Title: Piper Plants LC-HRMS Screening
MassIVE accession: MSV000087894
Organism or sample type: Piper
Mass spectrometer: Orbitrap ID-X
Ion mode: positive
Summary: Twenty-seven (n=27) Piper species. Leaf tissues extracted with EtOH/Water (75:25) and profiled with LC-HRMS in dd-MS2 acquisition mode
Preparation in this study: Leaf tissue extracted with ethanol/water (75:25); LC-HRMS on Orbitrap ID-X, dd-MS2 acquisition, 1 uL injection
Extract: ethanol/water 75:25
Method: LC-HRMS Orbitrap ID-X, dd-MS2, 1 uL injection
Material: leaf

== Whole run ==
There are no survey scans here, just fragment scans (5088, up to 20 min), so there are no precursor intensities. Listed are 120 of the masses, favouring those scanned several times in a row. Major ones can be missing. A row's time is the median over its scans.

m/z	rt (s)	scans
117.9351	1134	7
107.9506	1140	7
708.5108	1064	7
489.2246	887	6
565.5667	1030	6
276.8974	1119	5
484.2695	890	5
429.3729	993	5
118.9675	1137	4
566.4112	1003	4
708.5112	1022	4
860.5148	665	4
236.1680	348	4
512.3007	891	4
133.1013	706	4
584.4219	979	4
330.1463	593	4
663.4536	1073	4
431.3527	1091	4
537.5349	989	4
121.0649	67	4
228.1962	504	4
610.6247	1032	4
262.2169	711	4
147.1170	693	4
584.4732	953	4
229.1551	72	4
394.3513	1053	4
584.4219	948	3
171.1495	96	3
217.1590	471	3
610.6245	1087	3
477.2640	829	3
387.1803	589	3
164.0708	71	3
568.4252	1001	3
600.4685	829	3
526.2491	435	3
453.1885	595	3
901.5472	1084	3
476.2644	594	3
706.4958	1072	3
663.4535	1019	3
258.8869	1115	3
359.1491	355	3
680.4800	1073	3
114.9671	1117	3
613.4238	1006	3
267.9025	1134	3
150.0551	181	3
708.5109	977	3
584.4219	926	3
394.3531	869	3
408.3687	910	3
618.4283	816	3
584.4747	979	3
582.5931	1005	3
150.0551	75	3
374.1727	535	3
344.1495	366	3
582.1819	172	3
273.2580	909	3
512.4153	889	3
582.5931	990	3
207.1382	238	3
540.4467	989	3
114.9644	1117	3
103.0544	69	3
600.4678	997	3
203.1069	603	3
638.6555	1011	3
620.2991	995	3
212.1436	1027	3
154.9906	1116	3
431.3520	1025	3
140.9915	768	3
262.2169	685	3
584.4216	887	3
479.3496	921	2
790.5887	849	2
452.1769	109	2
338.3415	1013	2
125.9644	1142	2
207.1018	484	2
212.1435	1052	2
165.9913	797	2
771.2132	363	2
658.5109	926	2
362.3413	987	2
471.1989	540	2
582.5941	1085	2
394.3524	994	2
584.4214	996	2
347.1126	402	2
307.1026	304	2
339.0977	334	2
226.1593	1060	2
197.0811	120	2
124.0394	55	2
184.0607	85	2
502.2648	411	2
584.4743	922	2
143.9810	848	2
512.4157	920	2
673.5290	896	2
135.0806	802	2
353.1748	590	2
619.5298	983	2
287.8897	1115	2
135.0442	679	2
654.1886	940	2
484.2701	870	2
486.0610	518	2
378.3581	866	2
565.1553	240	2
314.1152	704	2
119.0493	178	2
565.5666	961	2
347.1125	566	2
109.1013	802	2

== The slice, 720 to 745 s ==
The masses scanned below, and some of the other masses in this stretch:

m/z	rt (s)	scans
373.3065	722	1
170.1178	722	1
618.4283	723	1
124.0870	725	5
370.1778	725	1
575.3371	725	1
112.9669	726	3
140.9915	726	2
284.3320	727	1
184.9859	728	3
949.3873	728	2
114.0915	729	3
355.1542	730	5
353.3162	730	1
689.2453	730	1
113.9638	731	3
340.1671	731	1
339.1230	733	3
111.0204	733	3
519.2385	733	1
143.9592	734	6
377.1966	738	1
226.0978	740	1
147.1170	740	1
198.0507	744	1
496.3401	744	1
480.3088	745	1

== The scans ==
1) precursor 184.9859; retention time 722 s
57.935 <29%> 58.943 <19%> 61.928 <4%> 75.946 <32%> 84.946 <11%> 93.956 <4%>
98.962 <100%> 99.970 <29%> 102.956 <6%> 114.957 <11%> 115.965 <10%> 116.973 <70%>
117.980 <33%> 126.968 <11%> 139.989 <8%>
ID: Likely inorganic or metal-containing ion. (p = 0.80)

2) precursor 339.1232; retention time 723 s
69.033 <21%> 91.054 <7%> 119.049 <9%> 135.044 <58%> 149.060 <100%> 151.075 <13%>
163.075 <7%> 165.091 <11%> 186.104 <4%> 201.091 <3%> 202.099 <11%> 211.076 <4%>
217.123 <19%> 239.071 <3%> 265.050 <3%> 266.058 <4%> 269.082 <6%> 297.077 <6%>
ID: Composition C20H19O5+; not identified further. (p = 0.99).
Peak assignments: 269.082: C16H13O4+; 211.076: C14H11O2+; 202.099: C13H14O2+•; 165.091: C10H13O2+; 163.075: C10H11O2+; 151.075: C9H11O2+; 149.060: C9H9O2+; 135.044: C8H7O2+; 119.049: C8H7O+; 91.054: C7H7+; 69.033: C4H5O+

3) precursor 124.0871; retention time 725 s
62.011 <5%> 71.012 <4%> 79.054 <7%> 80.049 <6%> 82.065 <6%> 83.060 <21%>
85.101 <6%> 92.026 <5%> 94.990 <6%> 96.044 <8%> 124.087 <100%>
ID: Composition C6H10N3+; not identified further.

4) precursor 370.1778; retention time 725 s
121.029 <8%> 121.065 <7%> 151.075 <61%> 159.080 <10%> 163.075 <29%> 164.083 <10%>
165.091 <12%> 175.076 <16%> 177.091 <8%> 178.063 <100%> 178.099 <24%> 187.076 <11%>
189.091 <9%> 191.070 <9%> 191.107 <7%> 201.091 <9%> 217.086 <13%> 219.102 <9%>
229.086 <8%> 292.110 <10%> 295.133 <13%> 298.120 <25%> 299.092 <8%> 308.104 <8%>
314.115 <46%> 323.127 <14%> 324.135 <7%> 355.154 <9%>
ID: Tentative formulas, best first: C18H29NO5P+, score 0.63. Under C18H29NO5P+: assigned product ions: 324.135 C16H23NO4P+, 314.115 C14H21NO5P+, 308.104 C15H19NO4P+, 298.120 C14H21NO4P+, 292.110 C15H19NO3P+, 201.091 C13H13O2+, 191.107 C12H15O2+, 189.091 C12H13O2+, 187.076 C12H11O2+, 178.063 C6H13NO3P+, 177.091 C11H13O2+, 175.076 C11H11O2+, 165.091 C10H13O2+, 163.075 C10H11O2+, 159.080 C11H11O+, 151.075 C9H11O2+, 121.065 C8H9O+, 121.029 C7H5O2+. Mass differences fit C4H8 to 314.115.

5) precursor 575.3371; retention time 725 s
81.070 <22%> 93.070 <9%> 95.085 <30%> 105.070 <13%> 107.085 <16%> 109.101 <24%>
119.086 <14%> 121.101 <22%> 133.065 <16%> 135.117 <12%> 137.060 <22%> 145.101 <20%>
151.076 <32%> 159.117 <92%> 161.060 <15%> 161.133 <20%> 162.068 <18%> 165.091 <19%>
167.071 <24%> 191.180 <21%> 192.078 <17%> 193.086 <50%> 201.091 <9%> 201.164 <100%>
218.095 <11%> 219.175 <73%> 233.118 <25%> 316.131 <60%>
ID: By mass alone: 167.071 C9H11O3+, 165.091 C10H13O2+, 161.133 C12H17+, 159.117 C12H15+, 151.076 C9H11O2+, 145.101 C11H13+, 137.060 C8H9O2+, 135.117 C10H15+, 121.101 C9H13+, 119.086 C9H11+, 109.101 C8H13+, 107.085 C8H11+, 105.070 C8H9+, 95.085 C7H11+, 93.070 C7H9+, 81.070 C6H9+.

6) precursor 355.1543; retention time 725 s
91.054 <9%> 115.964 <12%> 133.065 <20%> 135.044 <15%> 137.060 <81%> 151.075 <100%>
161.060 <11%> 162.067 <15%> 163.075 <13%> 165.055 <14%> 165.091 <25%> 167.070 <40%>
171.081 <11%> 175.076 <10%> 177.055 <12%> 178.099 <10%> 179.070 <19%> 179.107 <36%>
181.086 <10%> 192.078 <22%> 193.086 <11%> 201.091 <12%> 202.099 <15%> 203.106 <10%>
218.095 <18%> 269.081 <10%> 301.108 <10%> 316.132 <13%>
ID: Composition C21H23O5+; not identified further. (p = 0.99).
Peak assignments: 269.081: C16H13O4+; 218.095: C13H14O3+•; 203.106: C13H15O2+; 202.099: C13H14O2+•; 201.091: C13H13O2+; 193.086: C11H13O3+; 192.078: C11H12O3+•; 181.086: C10H13O3+; 179.107: C11H15O2+; 179.070: C10H11O3+; 177.055: C10H9O3+; 175.076: C11H11O2+; 171.081: C12H11O+; 167.070: C9H11O3+; 165.091: C10H13O2+; 165.055: C9H9O3+; 163.075: C10H11O2+; 162.067: C10H10O2+•; 161.060: C10H9O2+; 151.075: C9H11O2+; 137.060: C8H9O2+; 135.044: C8H7O2+; 133.065: C9H9O+; 91.054: C7H7+

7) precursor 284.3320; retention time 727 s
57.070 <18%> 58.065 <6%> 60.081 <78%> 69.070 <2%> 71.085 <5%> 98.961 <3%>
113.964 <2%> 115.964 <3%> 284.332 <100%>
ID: Likely cetrimonium, CCCCCCCCCCCCCCCC[N+](C)(C)C or a close isomer (C19H42N, [M]+). (p = 0.75). Likely class: Organonitrogen compounds.
Peak assignments: 284.332: precursor; 71.085: C5H11+; 60.081: C3H10N+; 58.065: C3H8N+; 57.070: C4H9+

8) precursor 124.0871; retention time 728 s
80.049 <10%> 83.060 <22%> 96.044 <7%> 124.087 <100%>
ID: Composition C6H10N3+; not identified further. (p = 0.99).
Peak assignments: 124.087: precursor; 83.060: C4H7N2+; 80.049: C5H6N+

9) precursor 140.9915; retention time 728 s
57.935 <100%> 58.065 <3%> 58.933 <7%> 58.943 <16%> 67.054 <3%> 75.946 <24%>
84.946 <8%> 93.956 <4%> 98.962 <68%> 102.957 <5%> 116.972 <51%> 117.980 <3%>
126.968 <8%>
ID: Likely inorganic or metal-containing ion. (p = 0.80)

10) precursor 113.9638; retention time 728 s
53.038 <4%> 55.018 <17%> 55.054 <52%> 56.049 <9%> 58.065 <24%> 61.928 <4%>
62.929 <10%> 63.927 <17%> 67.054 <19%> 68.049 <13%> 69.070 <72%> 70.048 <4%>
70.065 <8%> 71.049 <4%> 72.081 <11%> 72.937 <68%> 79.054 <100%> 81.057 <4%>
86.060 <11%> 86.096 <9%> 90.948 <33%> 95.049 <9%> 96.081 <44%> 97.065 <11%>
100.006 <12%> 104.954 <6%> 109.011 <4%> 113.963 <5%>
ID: No confident match or formula.

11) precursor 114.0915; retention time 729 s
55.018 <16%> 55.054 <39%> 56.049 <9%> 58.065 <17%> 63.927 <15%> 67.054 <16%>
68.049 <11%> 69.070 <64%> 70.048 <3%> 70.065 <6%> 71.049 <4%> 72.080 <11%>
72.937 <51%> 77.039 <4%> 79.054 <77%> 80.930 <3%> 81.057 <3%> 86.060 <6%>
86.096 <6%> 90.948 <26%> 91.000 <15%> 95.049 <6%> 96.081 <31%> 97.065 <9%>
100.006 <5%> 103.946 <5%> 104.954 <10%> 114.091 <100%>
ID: Likely formula C6H11NO ([M+H]+, ion C6H12NO+). (p = 0.79).
Structure candidates, most likely first: Caprolactam, OC1=NCCCCC1 as [M+H]+ 12%; Aminocaproic acid, NCCCCCC(=O)O as [M+H-H2O]+ 4%; Leucine, CC(C)CC(N)C(=O)O as [M+H-H2O]+ 4%; 3-iminohexan-2-one, CCCC(=N)C(C)=O as [M+H]+ 3%; none of these 77%
Peak assignments: 114.091: precursor; 97.065: C6H9O+; 96.081: C6H10N+; 86.096: C5H12N+; 86.060: C4H8NO+; 79.054: C6H7+; 72.080: C4H10N+; 71.049: C4H7O+; 70.065: C4H8N+; 69.070: C5H9+; 68.049: C4H6N+; 67.054: C5H7+; 58.065: C3H8N+; 56.049: C3H6N+; 55.054: C4H7+; 55.018: C3H3O+

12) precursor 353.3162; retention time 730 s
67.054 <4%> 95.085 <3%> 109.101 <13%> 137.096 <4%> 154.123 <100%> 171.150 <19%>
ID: Likely formula C21H40N2O2 ([M+H]+, ion C21H41N2O2+). (p = 0.89).
Peak assignments: 171.150: C9H19N2O+; 154.123: C9H16NO+; 137.096: C9H13O+; 109.101: C8H13+; 67.054: C5H7+

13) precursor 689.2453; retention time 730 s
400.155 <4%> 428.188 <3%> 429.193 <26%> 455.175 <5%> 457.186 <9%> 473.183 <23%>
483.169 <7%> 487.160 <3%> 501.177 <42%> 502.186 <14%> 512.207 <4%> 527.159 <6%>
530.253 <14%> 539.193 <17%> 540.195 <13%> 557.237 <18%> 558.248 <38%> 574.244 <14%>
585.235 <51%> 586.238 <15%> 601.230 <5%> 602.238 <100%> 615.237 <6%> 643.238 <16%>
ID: Tentative formulas, best first: C38H42ClN2O6S+, score 0.24. Mass differences fit CH2O2 to 643.238.

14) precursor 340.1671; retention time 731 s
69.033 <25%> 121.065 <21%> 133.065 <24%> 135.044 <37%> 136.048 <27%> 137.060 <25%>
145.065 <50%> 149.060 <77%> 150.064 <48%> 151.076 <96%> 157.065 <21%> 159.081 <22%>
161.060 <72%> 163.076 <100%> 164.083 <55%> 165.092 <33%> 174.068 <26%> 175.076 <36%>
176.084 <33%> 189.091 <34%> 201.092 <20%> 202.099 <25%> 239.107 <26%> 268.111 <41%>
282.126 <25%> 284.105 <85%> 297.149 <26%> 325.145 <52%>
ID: By mass alone: 151.076 C9H11O2+, 137.060 C8H9O2+, 121.065 C8H9O+, 69.033 C4H5O+.

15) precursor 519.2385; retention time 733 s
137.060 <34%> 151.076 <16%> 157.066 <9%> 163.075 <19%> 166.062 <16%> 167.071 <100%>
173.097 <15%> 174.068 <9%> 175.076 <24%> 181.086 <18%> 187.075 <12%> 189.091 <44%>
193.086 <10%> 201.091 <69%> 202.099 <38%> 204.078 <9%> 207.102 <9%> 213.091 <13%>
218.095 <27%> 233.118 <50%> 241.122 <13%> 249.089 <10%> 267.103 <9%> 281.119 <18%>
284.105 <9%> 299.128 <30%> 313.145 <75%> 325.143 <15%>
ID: Ion formula probably C31H35O7+. (p = 0.53).
Peak assignments: 325.143: C20H21O4+; 299.128: C18H19O4+; 241.122: C16H17O2+; 233.118: C14H17O3+; 218.095: C13H14O3+•; 213.091: C14H13O2+; 207.102: C12H15O3+; 202.099: C13H14O2+•; 201.091: C13H13O2+; 193.086: C11H13O3+; 189.091: C12H13O2+; 187.075: C12H11O2+; 181.086: C10H13O3+; 175.076: C11H11O2+; 173.097: C12H13O+; 167.071: C9H11O3+; 166.062: C9H10O3+•; 163.075: C10H11O2+; 151.076: C9H11O2+; 137.060: C8H9O2+

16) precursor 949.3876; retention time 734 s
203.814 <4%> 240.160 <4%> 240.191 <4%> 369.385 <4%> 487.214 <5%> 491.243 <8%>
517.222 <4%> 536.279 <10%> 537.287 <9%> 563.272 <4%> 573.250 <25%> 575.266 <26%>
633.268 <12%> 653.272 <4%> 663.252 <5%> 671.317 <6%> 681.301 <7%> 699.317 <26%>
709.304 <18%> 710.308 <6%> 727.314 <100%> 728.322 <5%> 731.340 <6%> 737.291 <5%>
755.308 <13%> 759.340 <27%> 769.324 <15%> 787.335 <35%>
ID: Mass differences fit C6H10O5 to 787.335, C6H12O6 to 769.324.

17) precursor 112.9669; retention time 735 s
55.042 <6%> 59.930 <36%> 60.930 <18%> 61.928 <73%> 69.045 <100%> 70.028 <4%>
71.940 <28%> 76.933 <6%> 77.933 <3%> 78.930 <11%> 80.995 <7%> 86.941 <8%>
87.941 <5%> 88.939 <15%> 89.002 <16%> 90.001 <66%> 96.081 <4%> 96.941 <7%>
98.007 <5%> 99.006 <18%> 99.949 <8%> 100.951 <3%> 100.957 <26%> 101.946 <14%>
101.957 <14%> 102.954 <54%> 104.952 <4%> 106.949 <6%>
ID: Likely inorganic or metal-containing ion. (p = 0.80)

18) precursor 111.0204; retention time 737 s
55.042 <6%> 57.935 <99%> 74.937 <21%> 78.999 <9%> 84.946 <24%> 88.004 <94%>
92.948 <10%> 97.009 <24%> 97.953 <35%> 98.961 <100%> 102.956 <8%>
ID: Likely inorganic or metal-containing ion. (p = 0.80)

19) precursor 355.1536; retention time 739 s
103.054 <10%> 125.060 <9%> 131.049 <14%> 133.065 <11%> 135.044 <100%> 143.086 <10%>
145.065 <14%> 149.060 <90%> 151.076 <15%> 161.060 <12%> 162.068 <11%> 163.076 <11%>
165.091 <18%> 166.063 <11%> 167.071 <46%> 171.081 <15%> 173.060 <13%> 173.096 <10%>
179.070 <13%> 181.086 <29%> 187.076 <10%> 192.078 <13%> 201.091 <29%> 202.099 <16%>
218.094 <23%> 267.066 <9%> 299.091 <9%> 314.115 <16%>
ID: Likely formula C21H22O5 ([M+H]+, ion C21H23O5+). (p = 0.75).
Peak assignments: 314.115: C18H18O5+•; 299.091: C17H15O5+; 267.066: C16H11O4+; 218.094: C13H14O3+•; 202.099: C13H14O2+•; 201.091: C13H13O2+; 192.078: C11H12O3+•; 187.076: C12H11O2+; 181.086: C10H13O3+; 179.070: C10H11O3+; 173.096: C12H13O+; 173.060: C11H9O2+; 171.081: C12H11O+; 167.071: C9H11O3+; 166.063: C9H10O3+•; 165.091: C10H13O2+; 163.076: C10H11O2+; 162.068: C10H10O2+•; 161.060: C10H9O2+; 151.076: C9H11O2+; 149.060: C9H9O2+; 145.065: C10H9O+; 143.086: C11H11+; 135.044: C8H7O2+; 133.065: C9H9O+; 131.049: C9H7O+; 125.060: C7H9O2+; 103.054: C8H7+

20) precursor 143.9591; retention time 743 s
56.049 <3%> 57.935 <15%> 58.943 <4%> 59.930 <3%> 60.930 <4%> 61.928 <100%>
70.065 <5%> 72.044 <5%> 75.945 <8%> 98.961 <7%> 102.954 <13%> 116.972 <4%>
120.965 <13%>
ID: Likely inorganic or metal-containing ion. (p = 0.80)

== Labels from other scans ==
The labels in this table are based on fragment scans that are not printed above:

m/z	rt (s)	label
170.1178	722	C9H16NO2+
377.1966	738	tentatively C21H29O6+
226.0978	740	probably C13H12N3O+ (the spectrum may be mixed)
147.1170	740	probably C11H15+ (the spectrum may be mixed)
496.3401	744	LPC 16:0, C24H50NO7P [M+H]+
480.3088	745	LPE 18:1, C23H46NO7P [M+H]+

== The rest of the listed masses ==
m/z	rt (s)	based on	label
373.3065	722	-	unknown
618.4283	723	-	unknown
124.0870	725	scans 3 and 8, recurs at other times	probably C6H10N3+ (perhaps background, or a peak's tail)
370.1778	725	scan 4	unknown
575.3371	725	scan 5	unknown
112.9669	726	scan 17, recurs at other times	probably an inorganic or metal-containing ion (perhaps background, or a peak's tail)
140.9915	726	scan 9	probably an inorganic or metal-containing ion
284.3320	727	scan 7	likely cetrimonium or an isomer, C19H42N [M]+, usually a lab contaminant
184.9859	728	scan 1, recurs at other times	probably an inorganic or metal-containing ion (perhaps background, or a peak's tail)
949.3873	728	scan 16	unknown
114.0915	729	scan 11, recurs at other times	probably C6H11NO [M+H]+ (perhaps background, or a peak's tail)
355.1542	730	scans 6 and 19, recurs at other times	probably C21H22O5 [M+H]+ (perhaps background, or a peak's tail)
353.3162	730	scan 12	probably C21H40N2O2 [M+H]+
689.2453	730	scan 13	unknown
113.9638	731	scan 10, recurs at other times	unknown (perhaps background, or a peak's tail)
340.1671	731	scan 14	unknown
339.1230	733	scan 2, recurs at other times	C20H19O5+ (perhaps background, or a peak's tail)
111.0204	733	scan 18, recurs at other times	probably an inorganic or metal-containing ion (perhaps background, or a peak's tail)
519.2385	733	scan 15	tentatively C31H35O7+
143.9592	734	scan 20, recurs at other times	probably an inorganic or metal-containing ion (perhaps background, or a peak's tail)
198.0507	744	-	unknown